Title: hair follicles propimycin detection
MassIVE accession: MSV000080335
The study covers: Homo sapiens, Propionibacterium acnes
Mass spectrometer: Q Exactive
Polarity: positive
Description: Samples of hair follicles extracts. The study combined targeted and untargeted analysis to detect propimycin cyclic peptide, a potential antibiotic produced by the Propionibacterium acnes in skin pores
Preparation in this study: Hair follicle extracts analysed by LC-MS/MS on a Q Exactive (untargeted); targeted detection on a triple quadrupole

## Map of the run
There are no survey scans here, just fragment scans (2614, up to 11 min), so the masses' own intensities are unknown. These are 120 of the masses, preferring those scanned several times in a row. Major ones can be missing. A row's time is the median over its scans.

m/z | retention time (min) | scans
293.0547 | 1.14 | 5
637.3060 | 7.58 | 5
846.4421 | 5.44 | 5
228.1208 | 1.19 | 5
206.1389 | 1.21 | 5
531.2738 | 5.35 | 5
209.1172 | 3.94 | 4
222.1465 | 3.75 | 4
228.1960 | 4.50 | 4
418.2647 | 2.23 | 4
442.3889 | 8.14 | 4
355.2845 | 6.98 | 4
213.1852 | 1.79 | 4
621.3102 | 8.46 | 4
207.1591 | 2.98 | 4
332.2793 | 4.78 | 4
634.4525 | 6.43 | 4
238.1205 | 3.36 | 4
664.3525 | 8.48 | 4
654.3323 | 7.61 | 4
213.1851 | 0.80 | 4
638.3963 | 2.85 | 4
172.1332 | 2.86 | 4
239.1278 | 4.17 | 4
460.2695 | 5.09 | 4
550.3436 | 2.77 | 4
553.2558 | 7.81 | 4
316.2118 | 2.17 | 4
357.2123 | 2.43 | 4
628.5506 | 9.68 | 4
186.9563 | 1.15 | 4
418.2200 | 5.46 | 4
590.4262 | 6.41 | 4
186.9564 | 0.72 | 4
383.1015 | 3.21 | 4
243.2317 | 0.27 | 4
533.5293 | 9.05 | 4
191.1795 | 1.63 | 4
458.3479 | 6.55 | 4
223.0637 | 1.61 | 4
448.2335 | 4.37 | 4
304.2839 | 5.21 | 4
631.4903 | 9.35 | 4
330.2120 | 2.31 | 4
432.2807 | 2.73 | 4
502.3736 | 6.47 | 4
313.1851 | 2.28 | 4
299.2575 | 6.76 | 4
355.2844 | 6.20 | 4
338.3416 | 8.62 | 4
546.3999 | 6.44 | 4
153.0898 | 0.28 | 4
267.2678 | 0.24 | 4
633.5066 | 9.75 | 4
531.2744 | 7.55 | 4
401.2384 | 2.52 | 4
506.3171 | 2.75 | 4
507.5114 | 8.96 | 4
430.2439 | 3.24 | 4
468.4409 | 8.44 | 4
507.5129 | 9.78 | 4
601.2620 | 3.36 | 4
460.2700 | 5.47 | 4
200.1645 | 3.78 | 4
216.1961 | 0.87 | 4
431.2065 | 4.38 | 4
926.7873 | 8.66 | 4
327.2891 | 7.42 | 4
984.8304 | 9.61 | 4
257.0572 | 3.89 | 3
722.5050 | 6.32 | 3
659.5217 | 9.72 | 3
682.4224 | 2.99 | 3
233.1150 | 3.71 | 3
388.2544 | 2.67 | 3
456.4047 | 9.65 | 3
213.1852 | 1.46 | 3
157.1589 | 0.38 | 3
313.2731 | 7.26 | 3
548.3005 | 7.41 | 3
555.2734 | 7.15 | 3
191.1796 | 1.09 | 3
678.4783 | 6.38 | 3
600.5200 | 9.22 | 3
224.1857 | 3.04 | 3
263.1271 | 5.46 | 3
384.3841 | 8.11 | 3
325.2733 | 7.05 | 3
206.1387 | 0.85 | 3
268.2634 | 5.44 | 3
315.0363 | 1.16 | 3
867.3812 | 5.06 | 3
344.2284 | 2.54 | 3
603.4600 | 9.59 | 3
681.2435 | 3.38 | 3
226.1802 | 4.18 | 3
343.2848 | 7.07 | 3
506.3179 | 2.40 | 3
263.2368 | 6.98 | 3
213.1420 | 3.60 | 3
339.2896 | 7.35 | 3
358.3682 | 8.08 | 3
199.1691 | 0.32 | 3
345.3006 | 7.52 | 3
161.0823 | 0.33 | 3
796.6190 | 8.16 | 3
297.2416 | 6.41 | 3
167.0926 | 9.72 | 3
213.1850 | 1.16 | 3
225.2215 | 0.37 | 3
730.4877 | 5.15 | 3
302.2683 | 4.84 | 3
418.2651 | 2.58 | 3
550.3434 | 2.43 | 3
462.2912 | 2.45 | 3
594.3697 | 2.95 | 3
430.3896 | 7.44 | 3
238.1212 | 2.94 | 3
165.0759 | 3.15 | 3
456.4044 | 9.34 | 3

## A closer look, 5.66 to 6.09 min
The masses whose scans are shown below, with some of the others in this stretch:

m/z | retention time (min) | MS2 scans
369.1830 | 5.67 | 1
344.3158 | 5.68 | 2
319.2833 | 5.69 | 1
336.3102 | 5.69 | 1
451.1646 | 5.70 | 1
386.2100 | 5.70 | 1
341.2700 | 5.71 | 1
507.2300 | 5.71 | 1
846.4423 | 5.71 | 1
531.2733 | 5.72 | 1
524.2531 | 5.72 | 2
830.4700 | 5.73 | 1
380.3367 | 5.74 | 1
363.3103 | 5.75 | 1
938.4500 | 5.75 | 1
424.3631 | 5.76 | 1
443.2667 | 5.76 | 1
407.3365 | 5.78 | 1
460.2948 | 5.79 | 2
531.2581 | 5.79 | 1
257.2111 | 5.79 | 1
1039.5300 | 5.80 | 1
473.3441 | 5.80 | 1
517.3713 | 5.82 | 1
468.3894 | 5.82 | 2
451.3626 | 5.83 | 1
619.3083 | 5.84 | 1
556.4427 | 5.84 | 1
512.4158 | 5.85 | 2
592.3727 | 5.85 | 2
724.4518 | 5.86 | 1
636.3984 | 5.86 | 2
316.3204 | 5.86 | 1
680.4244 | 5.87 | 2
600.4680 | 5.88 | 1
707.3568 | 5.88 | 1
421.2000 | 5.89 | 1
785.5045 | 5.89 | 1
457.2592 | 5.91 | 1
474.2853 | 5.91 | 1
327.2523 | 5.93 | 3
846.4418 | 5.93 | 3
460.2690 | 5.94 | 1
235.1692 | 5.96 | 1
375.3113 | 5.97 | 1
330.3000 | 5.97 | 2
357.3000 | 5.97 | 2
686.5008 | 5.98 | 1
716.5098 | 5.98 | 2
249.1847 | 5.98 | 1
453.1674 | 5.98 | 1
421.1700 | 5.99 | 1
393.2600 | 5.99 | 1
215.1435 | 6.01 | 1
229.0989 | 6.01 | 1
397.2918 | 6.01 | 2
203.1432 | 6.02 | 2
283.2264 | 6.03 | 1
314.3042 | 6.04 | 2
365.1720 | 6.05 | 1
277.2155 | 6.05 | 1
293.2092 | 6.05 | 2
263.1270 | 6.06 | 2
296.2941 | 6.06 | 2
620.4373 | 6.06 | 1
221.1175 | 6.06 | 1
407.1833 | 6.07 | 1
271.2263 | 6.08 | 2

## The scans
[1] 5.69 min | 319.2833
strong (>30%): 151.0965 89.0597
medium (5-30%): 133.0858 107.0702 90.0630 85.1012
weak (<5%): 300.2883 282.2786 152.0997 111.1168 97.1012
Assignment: Formula C18H38O4, ion [M+H]+. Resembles Triethylene Glycol Monododecyl Ether (CCCCCCCCCCCCOCCOCCOCCO) but not peak for peak; possibly an isomer. Branching and double-bond position are not determined by this spectrum.
Annotated peaks:
  85.1012 C6H13+
  97.1012 C7H13+
  107.0702 C4H11O3+
  111.1168 C8H15+
  151.0965 C6H15O4+

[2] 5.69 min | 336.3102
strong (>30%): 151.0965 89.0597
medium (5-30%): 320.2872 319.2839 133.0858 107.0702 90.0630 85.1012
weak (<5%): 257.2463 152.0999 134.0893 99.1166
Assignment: Elutes with scan 1, and together they fit one molecule, C18H38O4, as [M+H]+ there and [M+NH4]+ here. [M+NH4]+ of C18H38O4: Triethylene Glycol Monododecyl Ether, CCCCCCCCCCCCOCCOCCOCCO, or an isomer much like it. (p = 0.95). Likely class: Organooxygen compounds.
Annotated peaks:
  85.1012 C6H13+
  107.0702 C4H11O3+
  151.0965 C6H15O4+
  319.2839 C18H39O4+ (loss of NH3)
Ranked candidates for C18H38O4 [M+NH4]+:
  Triethylene Glycol Monododecyl Ether, CCCCCCCCCCCCOCCOCCOCCO, p=36%
  2-[2-[2-(10-methylundecoxy)ethoxy]ethoxy]ethanol, CC(C)CCCCCCCCCOCCOCCOCCO, p=6%
  2-[2-[2-(3-methylundecoxy)ethoxy]ethoxy]ethanol, CCCCCCCCC(C)CCOCCOCCOCCO, p=5%
  2-[2-[2-(9-methylundecoxy)ethoxy]ethoxy]ethanol, CCC(C)CCCCCCCCOCCOCCOCCO, p=4%
  2-[2-[2-(5-methylundecoxy)ethoxy]ethoxy]ethanol, CCCCCCC(C)CCCCOCCOCCOCCO, p=3%
  none of these, p=46%

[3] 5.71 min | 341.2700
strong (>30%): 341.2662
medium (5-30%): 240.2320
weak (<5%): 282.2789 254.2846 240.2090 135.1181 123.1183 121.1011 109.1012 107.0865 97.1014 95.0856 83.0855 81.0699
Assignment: Fragments with one fitting formula: 109.1012 C8H13+, 97.1014 C7H13+, 95.0856 C7H11+, 83.0855 C6H11+, 81.0699 C6H9+. Candidate ion formulas, none certain: C21H33N4+ 0.18.

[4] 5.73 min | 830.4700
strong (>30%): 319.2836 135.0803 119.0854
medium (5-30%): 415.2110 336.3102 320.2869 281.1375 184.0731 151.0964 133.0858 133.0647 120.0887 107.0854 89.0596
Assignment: Fragments with one fitting formula: 119.0854 C9H11+, 107.0854 C8H11+, 89.0596 C4H9O2+. Often a marker: 89.0596 (polyethylene glycol unit); isomers are possible.

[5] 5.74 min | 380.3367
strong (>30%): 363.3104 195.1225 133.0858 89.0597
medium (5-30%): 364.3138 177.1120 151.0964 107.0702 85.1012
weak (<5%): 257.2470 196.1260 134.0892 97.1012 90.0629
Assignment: [M+NH4]+ of C20H42O5: 3,6,9,12-Tetraoxatetracosan-1-ol, CCCCCCCCCCCCOCCOCCOCCOCCO, or an isomer much like it. (p = 0.90). Likely class: Organooxygen compounds.
Annotated peaks:
  85.1012 C6H13+
  107.0702 C4H11O3+
  151.0964 C6H15O4+
  195.1225 C8H19O5+
  363.3104 C20H43O5+ (loss of NH3)
Ranked candidates for C20H42O5 [M+NH4]+:
  3,6,9,12-Tetraoxatetracosan-1-ol, CCCCCCCCCCCCOCCOCCOCCOCCO, p=41%
  2-[2-[2-[2-(3-methylundecoxy)ethoxy]ethoxy]ethoxy]ethanol, CCCCCCCCC(C)CCOCCOCCOCCOCCO, p=6%
  none of these, p=53%

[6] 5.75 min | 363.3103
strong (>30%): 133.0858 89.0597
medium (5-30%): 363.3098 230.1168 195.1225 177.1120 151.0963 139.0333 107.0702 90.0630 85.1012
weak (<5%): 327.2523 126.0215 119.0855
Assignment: Comes out with scan 5, and the two masses fit one molecule, C20H42O5, as [M+NH4]+ there and [M+H]+ here. That would make the ion C20H43O5+.
Annotated peaks:
  85.1012 C6H13+
  107.0702 C4H11O3+
  119.0855 C9H11+
  151.0963 C6H15O4+
  195.1225 C8H19O5+
  363.3098 precursor

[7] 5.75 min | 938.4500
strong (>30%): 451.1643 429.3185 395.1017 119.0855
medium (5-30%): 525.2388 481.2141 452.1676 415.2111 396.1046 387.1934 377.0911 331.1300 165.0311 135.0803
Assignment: Fragments with one fitting formula: 119.0855 C9H11+.

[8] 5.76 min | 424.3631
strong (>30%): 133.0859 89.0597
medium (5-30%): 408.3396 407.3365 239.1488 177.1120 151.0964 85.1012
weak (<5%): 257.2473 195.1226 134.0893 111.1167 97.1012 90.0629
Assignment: [M+NH4]+ of C22H46O6: Laureth-5, CCCCCCCCCCCCOCCOCCOCCOCCOCCO, or an isomer much like it. (p = 0.95). Likely class: Organooxygen compounds.
Annotated peaks:
  85.1012 C6H13+
  151.0964 C6H15O4+
  239.1488 C10H23O6+
  407.3365 C22H47O6+ (loss of NH3)
Ranked candidates for C22H46O6 [M+NH4]+:
  Laureth-5, CCCCCCCCCCCCOCCOCCOCCOCCOCCO, p=41%
  none of these, p=59%

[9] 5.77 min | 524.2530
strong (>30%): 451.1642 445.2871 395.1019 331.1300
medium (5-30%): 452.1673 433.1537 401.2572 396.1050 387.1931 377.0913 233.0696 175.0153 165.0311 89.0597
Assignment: Fragments with one fitting formula: 89.0597 C4H9O2+.

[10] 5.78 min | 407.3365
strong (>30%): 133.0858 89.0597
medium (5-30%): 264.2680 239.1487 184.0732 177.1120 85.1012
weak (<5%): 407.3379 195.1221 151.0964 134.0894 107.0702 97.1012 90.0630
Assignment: Appears at about the same time as scan 8, and together they fit one molecule, C22H46O6, as [M+NH4]+ there and [M+H]+ here. Level 3: C22H46O6 | [M+H]+ | Laureth-5 or isomer | CCCCCCCCCCCCOCCOCCOCCOCCOCCO Chain, branch and double-bond positions are not determined. Class: Organic oxygen compounds > Organooxygen compounds.
Annotated peaks:
  85.1012 C6H13+
  97.1012 C7H13+
  151.0964 C6H15O4+
  195.1221 C8H19O5+
  239.1487 C10H23O6+
  407.3379 precursor

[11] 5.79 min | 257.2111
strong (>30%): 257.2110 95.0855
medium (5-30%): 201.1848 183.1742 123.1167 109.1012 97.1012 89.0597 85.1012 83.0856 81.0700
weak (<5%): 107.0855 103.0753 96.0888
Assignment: Ion formula C15H29O3+; adduct and structure open. (p = 1.00).
Annotated peaks:
  81.0700 C6H9+
  83.0856 C6H11+
  85.1012 C6H13+
  95.0855 C7H11+
  97.1012 C7H13+
  103.0753 C5H11O2+
  107.0855 C8H11+
  109.1012 C8H13+
  183.1742 C12H23O+ (loss of C3H6O2)
  201.1848 C12H25O2+ (loss of C3H4O)
  257.2110 precursor

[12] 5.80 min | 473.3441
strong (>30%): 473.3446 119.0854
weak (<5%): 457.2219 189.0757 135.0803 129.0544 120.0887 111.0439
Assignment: [M+Na]+ of C24H50O7; a weak lead is Hexaethylene glycol monododecyl ether, CCCCCCCCCCCCOCCOCCOCCOCCOCCOCCO or something close to it. (p = 0.51). Likely class: Organooxygen compounds. This ion alone may not settle the call.
Annotated peaks:
  119.0854 C9H11+
  135.0803 C9H11O+
  473.3446 precursor

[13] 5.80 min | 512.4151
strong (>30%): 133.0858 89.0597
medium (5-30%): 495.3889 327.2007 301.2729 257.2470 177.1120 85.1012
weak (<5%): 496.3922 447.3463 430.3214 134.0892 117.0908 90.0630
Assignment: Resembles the [M+NH4]+ spectrum of Polidocanol (CCCCCCCCCCCCOCCOCCOCCOCCOCCOCCOCCOCCOCCO, m/z 600.4681); the precursor differs by -C4H8O2. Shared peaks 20, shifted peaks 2. Formula C26H54O8, [M+NH4]+. The scaffold is a hypothesis.
Annotated peaks:
  85.1012 C6H13+
  89.0597 C4H9O2+
  117.0908 C6H13O2+
  133.0858 C6H13O3+
  177.1120 C8H17O4+
  257.2470 C16H33O2+
  327.2007 C14H31O8+
  495.3889 C26H55O8+ (loss of NH3)

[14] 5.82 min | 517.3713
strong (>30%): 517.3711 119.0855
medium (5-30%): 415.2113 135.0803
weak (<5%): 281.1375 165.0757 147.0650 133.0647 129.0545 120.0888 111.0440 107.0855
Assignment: Appears at about the same time as scan 13, and together they fit one molecule, C26H54O8, as [M+NH4]+ there and [M+Na]+ here. [M+Na]+ of C26H54O8; a weak lead is Dodecylheptaglycol, CCCCCCCCCCCCOCCOCCOCCOCCOCCOCCOCCO or something close to it. (p = 0.65). Likely class: Organooxygen compounds. This ion alone may not settle the call.
Annotated peaks:
  119.0855 C9H11+
  129.0545 C6H9O3+
  133.0647 C9H9O+
  135.0803 C9H11O+
  165.0757 C6H13O5+
  517.3711 precursor

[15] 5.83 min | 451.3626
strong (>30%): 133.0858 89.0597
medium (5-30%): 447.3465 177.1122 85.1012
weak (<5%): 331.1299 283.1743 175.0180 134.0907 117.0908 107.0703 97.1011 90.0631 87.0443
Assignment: Comes out with scan 12, and together they fit one molecule, C24H50O7, as [M+Na]+ there and [M+H]+ here. The ion is then C24H51O7+.
Annotated peaks:
  85.1012 C6H13+

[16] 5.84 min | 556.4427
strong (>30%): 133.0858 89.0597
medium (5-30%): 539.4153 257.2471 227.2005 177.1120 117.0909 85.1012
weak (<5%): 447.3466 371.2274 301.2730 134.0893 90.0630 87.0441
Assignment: Ion formula C28H62NO9+; adduct and structure open. (p = 1.00). Likely class: Organooxygen compounds.
Annotated peaks:
  85.1012 C6H13+
  87.0441 C4H7O2+
  89.0597 C4H9O2+
  117.0909 C6H13O2+
  133.0858 C6H13O3+
  177.1120 C8H17O4+
  227.2005 C14H27O2+
  257.2471 C16H33O2+
  371.2274 C16H35O9+
  539.4153 C28H59O9+ (loss of NH3)

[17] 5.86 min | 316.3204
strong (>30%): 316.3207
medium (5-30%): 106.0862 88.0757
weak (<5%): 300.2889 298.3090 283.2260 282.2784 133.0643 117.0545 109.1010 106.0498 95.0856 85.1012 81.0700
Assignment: Ion formula C19H42NO2+; adduct and structure open. (p = 1.00).
Annotated peaks:
  81.0700 C6H9+
  85.1012 C6H13+
  95.0856 C7H11+
  109.1010 C8H13+
  282.2784 C18H36NO+
  298.3090 C19H40NO+ (loss of H2O)
  300.2889 C18H38NO2+ (loss of CH4)
  316.3207 precursor

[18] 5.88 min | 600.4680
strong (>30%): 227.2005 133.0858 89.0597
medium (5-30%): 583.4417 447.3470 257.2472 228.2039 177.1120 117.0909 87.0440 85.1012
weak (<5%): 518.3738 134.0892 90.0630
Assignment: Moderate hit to Polidocanol, CCCCCCCCCCCCOCCOCCOCCOCCOCCOCCOCCOCCOCCO; C30H62O10 as [M+NH4]+. The formula is firmer than the structure. Chain isomers are possible. Class: Organic oxygen compounds / Organooxygen compounds.
Annotated peaks:
  85.1012 C6H13+
  87.0440 C4H7O2+
  89.0597 C4H9O2+
  117.0909 C6H13O2+
  133.0858 C6H13O3+
  177.1120 C8H17O4+
  257.2472 C16H33O2+
  583.4417 C30H63O10+ (loss of NH3)

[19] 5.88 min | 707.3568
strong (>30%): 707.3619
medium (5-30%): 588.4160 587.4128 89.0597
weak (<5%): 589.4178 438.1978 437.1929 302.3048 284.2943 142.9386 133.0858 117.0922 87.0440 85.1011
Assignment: Fragments with one fitting formula: 89.0597 C4H9O2+, 85.1011 C6H13+. Often a marker: 89.0597 (polyethylene glycol unit); isomers are possible.

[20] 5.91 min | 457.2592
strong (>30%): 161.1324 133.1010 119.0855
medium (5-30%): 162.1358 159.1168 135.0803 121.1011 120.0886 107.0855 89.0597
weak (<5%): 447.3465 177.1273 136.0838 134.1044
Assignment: Best ion formula, uncertain: C27H37O6+. This ion alone may not settle the call. (p = 0.79).
Annotated peaks:
  107.0855 C8H11+
  119.0855 C9H11+
  133.1010 C10H13+
  135.0803 C9H11O+
  159.1168 C12H15+
  161.1324 C12H17+

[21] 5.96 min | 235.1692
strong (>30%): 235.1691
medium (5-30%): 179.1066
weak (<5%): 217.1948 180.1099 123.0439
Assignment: C15H22O2, seen as [M+H]+; assigned to 3,5-Ditert-butyl-4-hydroxybenzaldehyde, CC(C)(C)c1cc(C=O)cc(C(C)(C)C)c1O. (p = 0.91).
Annotated peaks:
  123.0439 C7H7O2+
  179.1066 C11H15O2+ from *c1cc(C=O)cc(C(C)(C)C)c1O
  235.1691 precursor
Ranked candidates for C15H22O2 [M+H]+:
  3,5-Ditert-butyl-4-hydroxybenzaldehyde, CC(C)(C)c1cc(C=O)cc(C(C)(C)C)c1O, p=91%
  3,5-Di-tert-butylsalicylaldehyde, CC(C)(C)c1cc(C=O)c(O)c(C(C)(C)C)c1, p=5%
  none of these, p=4%

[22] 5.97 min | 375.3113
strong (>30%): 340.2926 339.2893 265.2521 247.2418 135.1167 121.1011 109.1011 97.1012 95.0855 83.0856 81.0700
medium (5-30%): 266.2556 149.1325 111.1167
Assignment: Probably MG 18:0;O, C21H42O5, as [M+H]+. (p = 0.85).
Annotated peaks:
  81.0700 C6H9+
  83.0856 C6H11+
  95.0855 C7H11+
  97.1012 C7H13+
  109.1011 C8H13+
  111.1167 C8H15+
  135.1167 C10H15+
  149.1325 C11H17+
  247.2418 C18H31+
  265.2521 C18H33O+
  339.2893 C21H39O3+ (loss of 2 H2O)

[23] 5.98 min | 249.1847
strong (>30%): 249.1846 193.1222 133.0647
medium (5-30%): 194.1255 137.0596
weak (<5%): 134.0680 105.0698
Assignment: Likely formula C16H24O2 ([M+H]+, ion C16H25O2+). (p = 0.94).
Annotated peaks:
  133.0647 C9H9O+
  137.0596 C8H9O2+
  193.1222 C12H17O2+ (loss of C4H8)
  249.1846 precursor
Ranked candidates for C16H24O2 [M+H]+:
  3',5'-Bis(tert-butyl)-4'-hydroxyacetophenone, CC(=O)c1cc(C(C)(C)C)c(O)c(C(C)(C)C)c1, p=41%
  1-(3,5-dibutyl-4-hydroxyphenyl)ethanone, CCCCc1cc(C(C)=O)cc(CCCC)c1O, p=3%
  none of these, p=56%

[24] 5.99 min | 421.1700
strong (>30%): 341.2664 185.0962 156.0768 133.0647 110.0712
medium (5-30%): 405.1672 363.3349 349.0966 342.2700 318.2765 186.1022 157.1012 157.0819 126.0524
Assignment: Fragments with one fitting formula: 157.1012 C12H13+, 110.0712 C5H8N3+. Often a marker: 110.0712 (histidine immonium); isomers are possible.

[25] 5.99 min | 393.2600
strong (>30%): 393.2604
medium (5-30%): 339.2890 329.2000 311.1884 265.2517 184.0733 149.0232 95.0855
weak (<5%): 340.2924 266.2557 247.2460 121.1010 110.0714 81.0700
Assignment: Fragments with one fitting formula: 95.0855 C7H11+, 81.0700 C6H9+.

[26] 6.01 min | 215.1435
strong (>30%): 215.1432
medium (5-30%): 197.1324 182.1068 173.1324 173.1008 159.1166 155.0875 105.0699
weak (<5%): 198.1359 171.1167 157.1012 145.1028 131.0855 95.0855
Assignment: Ion formula C15H19O+; adduct and structure open. (p = 1.00).
Annotated peaks:
  95.0855 C7H11+
  105.0699 C8H9+
  131.0855 C10H11+ (loss of C5H8O)
  157.1012 C12H13+ (loss of C3H6O)
  159.1166 C12H15+ (loss of C3H4O)
  171.1167 C13H15+ (loss of C2H4O)
  173.1324 C13H17+ (loss of C2H2O)
  197.1324 C15H17+ (loss of H2O)
  215.1432 precursor

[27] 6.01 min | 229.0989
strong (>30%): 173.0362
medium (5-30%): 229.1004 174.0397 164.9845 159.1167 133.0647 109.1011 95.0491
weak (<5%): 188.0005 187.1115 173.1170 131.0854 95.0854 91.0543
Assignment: Best ion formula, uncertain: C11H18O3P+. The call may need more than this one scan. (p = 0.71).
Annotated peaks:
  91.0543 C7H7+
  109.1011 C8H13+
  173.0362 C7H10O3P+ (loss of C4H8)
  229.1004 precursor

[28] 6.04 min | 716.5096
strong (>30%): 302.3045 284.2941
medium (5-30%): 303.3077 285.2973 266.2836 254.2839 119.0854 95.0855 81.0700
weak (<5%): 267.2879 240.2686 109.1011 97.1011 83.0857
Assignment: Candidate ion formulas, none certain: C42H70NO8+ 0.52. The first would be C42H69NO8 as [M+H]+. Under C42H70NO8+: fragments: 302.3045 C18H40NO2+, 284.2941 C18H38NO+, 266.2836 C18H36N+, 254.2839 C17H36N+, 119.0854 C9H11+, 109.1011 C8H13+, 97.1011 C7H13+, 95.0855 C7H11+, 81.0700 C6H9+.

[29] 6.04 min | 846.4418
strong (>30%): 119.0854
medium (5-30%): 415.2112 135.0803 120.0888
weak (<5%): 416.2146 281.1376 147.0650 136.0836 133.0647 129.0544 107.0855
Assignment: Best ion formula, uncertain: C48H64NO12+. This ion alone may not settle the call. (p = 0.67).
Annotated peaks:
  107.0855 C8H11+
  119.0854 C9H11+
  135.0803 C9H11O+
  281.1376 C15H21O5+
  415.2112 C24H31O6+

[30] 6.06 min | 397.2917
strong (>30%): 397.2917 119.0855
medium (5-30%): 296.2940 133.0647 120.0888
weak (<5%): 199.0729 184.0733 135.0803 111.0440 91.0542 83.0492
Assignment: Comes out with scan 22, and together they fit one molecule, C21H42O5, as [M+H]+ there and [M+Na]+ here. Probably MG 18:0;O, C21H42O5, as [M+Na]+. This ion alone may not settle the call. (p = 0.75).
Annotated peaks:
  119.0855 C9H11+
  133.0647 C9H9O+
  397.2917 precursor

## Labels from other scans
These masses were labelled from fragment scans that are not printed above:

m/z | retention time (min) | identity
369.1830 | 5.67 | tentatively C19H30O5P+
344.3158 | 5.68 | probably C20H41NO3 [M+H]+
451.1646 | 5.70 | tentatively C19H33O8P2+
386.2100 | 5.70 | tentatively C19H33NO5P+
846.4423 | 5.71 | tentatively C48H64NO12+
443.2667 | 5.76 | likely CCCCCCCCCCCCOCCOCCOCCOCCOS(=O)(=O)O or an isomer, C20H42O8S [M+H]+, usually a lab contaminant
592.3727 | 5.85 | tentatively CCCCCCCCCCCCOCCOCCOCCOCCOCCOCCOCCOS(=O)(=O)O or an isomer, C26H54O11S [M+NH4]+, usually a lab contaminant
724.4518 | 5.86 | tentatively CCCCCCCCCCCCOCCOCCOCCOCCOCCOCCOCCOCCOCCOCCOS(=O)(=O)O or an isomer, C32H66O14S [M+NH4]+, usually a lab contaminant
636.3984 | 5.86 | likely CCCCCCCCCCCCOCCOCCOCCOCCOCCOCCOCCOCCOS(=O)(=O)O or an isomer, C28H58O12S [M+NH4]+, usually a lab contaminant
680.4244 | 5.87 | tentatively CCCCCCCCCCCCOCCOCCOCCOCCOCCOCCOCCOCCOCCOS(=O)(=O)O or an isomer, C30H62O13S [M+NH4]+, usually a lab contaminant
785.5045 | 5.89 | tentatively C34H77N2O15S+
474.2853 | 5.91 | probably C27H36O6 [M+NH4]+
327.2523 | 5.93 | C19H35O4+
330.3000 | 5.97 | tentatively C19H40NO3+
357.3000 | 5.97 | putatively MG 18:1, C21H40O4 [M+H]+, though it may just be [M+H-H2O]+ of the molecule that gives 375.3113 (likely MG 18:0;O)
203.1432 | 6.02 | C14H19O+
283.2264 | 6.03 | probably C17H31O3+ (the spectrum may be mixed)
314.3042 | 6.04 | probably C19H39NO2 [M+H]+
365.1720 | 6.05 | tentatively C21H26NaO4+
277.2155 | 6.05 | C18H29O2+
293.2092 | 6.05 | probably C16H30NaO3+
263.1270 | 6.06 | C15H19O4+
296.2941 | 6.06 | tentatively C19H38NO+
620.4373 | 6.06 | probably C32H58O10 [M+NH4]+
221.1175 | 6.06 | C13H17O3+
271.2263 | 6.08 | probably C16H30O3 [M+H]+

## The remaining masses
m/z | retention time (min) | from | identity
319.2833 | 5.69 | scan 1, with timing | probably [M+H]+ of the molecule that gives 336.3102 (Triethylene Glycol Monododecyl Ether or an isomer), usually a lab contaminant
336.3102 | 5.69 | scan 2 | Triethylene Glycol Monododecyl Ether or an isomer, C18H38O4 [M+NH4]+, usually a lab contaminant
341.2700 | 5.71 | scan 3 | unknown
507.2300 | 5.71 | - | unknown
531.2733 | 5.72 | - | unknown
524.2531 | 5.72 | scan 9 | unknown
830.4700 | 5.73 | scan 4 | unknown
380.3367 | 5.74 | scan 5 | 3,6,9,12-Tetraoxatetracosan-1-ol or an isomer, C20H42O5 [M+NH4]+, usually a lab contaminant
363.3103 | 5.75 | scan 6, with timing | probably [M+H]+ of the molecule that gives 380.3367 (3,6,9,12-Tetraoxatetracosan-1-ol or an isomer), usually a lab contaminant
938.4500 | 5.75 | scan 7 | unknown
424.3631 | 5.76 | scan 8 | Laureth-5 or an isomer, C22H46O6 [M+NH4]+, usually a lab contaminant
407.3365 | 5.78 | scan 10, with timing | probably [M+H]+ of the molecule that gives 424.3631 (Laureth-5 or an isomer), usually a lab contaminant
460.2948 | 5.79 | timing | probably [M+NH4]+ of the molecule that gives 443.2667 (likely CCCCCCCCCCCCOCCOCCOCCOCCOS(=O)(=O)O or an isomer), usually a lab contaminant
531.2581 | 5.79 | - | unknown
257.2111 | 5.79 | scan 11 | C15H29O3+
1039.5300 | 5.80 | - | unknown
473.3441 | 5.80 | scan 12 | tentatively Hexaethylene glycol monododecyl ether or an isomer, C24H50O7 [M+Na]+, usually a lab contaminant
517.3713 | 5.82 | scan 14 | tentatively Dodecylheptaglycol or an isomer, C26H54O8 [M+Na]+, usually a lab contaminant
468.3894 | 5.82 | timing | probably [M+NH4]+ of the molecule that gives 473.3441 (tentatively Hexaethylene glycol monododecyl ether or an isomer), usually a lab contaminant
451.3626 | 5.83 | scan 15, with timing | probably [M+H]+ of the molecule that gives 473.3441 (tentatively Hexaethylene glycol monododecyl ether or an isomer), usually a lab contaminant
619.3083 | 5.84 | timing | probably [M+2Na-H]+ of the molecule that gives 592.3727 (tentatively CCCCCCCCCCCCOCCOCCOCCOCCOCCOCCOCCOS(=O)(=O)O or an isomer), usually a lab contaminant
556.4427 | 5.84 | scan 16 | C28H62NO9+, in a PEG-type series, so probably a contaminant
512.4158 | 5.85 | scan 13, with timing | probably [M+NH4]+ of the molecule that gives 517.3713 (tentatively Dodecylheptaglycol or an isomer), usually a lab contaminant
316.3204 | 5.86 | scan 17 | C19H42NO2+
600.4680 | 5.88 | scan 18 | tentatively Polidocanol or an isomer, C30H62O10 [M+NH4]+, usually a lab contaminant
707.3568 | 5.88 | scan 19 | unknown
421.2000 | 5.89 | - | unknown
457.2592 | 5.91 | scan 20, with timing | probably [M+H]+ of the molecule that gives 474.2853 (C27H36O6)
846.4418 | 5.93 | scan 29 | tentatively C48H64NO12+
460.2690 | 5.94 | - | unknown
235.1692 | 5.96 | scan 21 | 3,5-Ditert-butyl-4-hydroxybenzaldehyde, C15H22O2 [M+H]+, usually a lab contaminant
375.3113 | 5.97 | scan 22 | likely MG 18:0;O, C21H42O5 [M+H]+
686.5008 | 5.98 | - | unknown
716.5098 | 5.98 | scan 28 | unknown
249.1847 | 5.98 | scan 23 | probably C16H24O2 [M+H]+
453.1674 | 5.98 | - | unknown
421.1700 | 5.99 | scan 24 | unknown
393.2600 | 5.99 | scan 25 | unknown
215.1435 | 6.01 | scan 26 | C15H19O+
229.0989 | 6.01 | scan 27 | tentatively C11H18O3P+
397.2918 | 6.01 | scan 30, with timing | probably [M+Na]+ of the molecule that gives 375.3113 (likely MG 18:0;O)
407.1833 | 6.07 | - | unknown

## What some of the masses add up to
- At 5.69 min, 2 masses probably come from one molecule, Triethylene Glycol Monododecyl Ether or an isomer (C18H38O4), usually a lab contaminant: 336.3102 [M+NH4]+ and 319.2833 [M+H]+.
- At 5.74 min, 2 masses probably come from one molecule, 3,6,9,12-Tetraoxatetracosan-1-ol or an isomer (C20H42O5), usually a lab contaminant: 380.3367 [M+NH4]+ and 363.3103 [M+H]+.
- At 5.76 min, 2 masses probably come from one molecule, Laureth-5 or an isomer (C22H46O6), usually a lab contaminant: 424.3631 [M+NH4]+ and 407.3365 [M+H]+.
- At 5.76 min, 2 masses probably come from one molecule, likely CCCCCCCCCCCCOCCOCCOCCOCCOS(=O)(=O)O or an isomer (C20H42O8S), usually a lab contaminant: 443.2667 [M+H]+ and 460.2948 [M+NH4]+.
- At 5.80 min, 3 masses probably come from one molecule, tentatively Hexaethylene glycol monododecyl ether or an isomer (C24H50O7), usually a lab contaminant: 473.3441 [M+Na]+, 451.3626 [M+H]+ and 468.3894 [M+NH4]+.
- At 5.82 min, 2 masses probably come from one molecule, tentatively Dodecylheptaglycol or an isomer (C26H54O8), usually a lab contaminant: 517.3713 [M+Na]+ and 512.4158 [M+NH4]+.
- At 5.85 min, 2 masses probably come from one molecule, tentatively CCCCCCCCCCCCOCCOCCOCCOCCOCCOCCOCCOS(=O)(=O)O or an isomer (C26H54O11S), usually a lab contaminant: 592.3727 [M+NH4]+ and 619.3083 [M+2Na-H]+.
- At 5.91 min, 2 masses probably come from one molecule, C27H36O6: 474.2853 [M+NH4]+ and 457.2592 [M+H]+.
- At 5.97 min, 2 masses probably come from one molecule, likely MG 18:0;O (C21H42O5): 375.3113 [M+H]+ and 397.2918 [M+Na]+.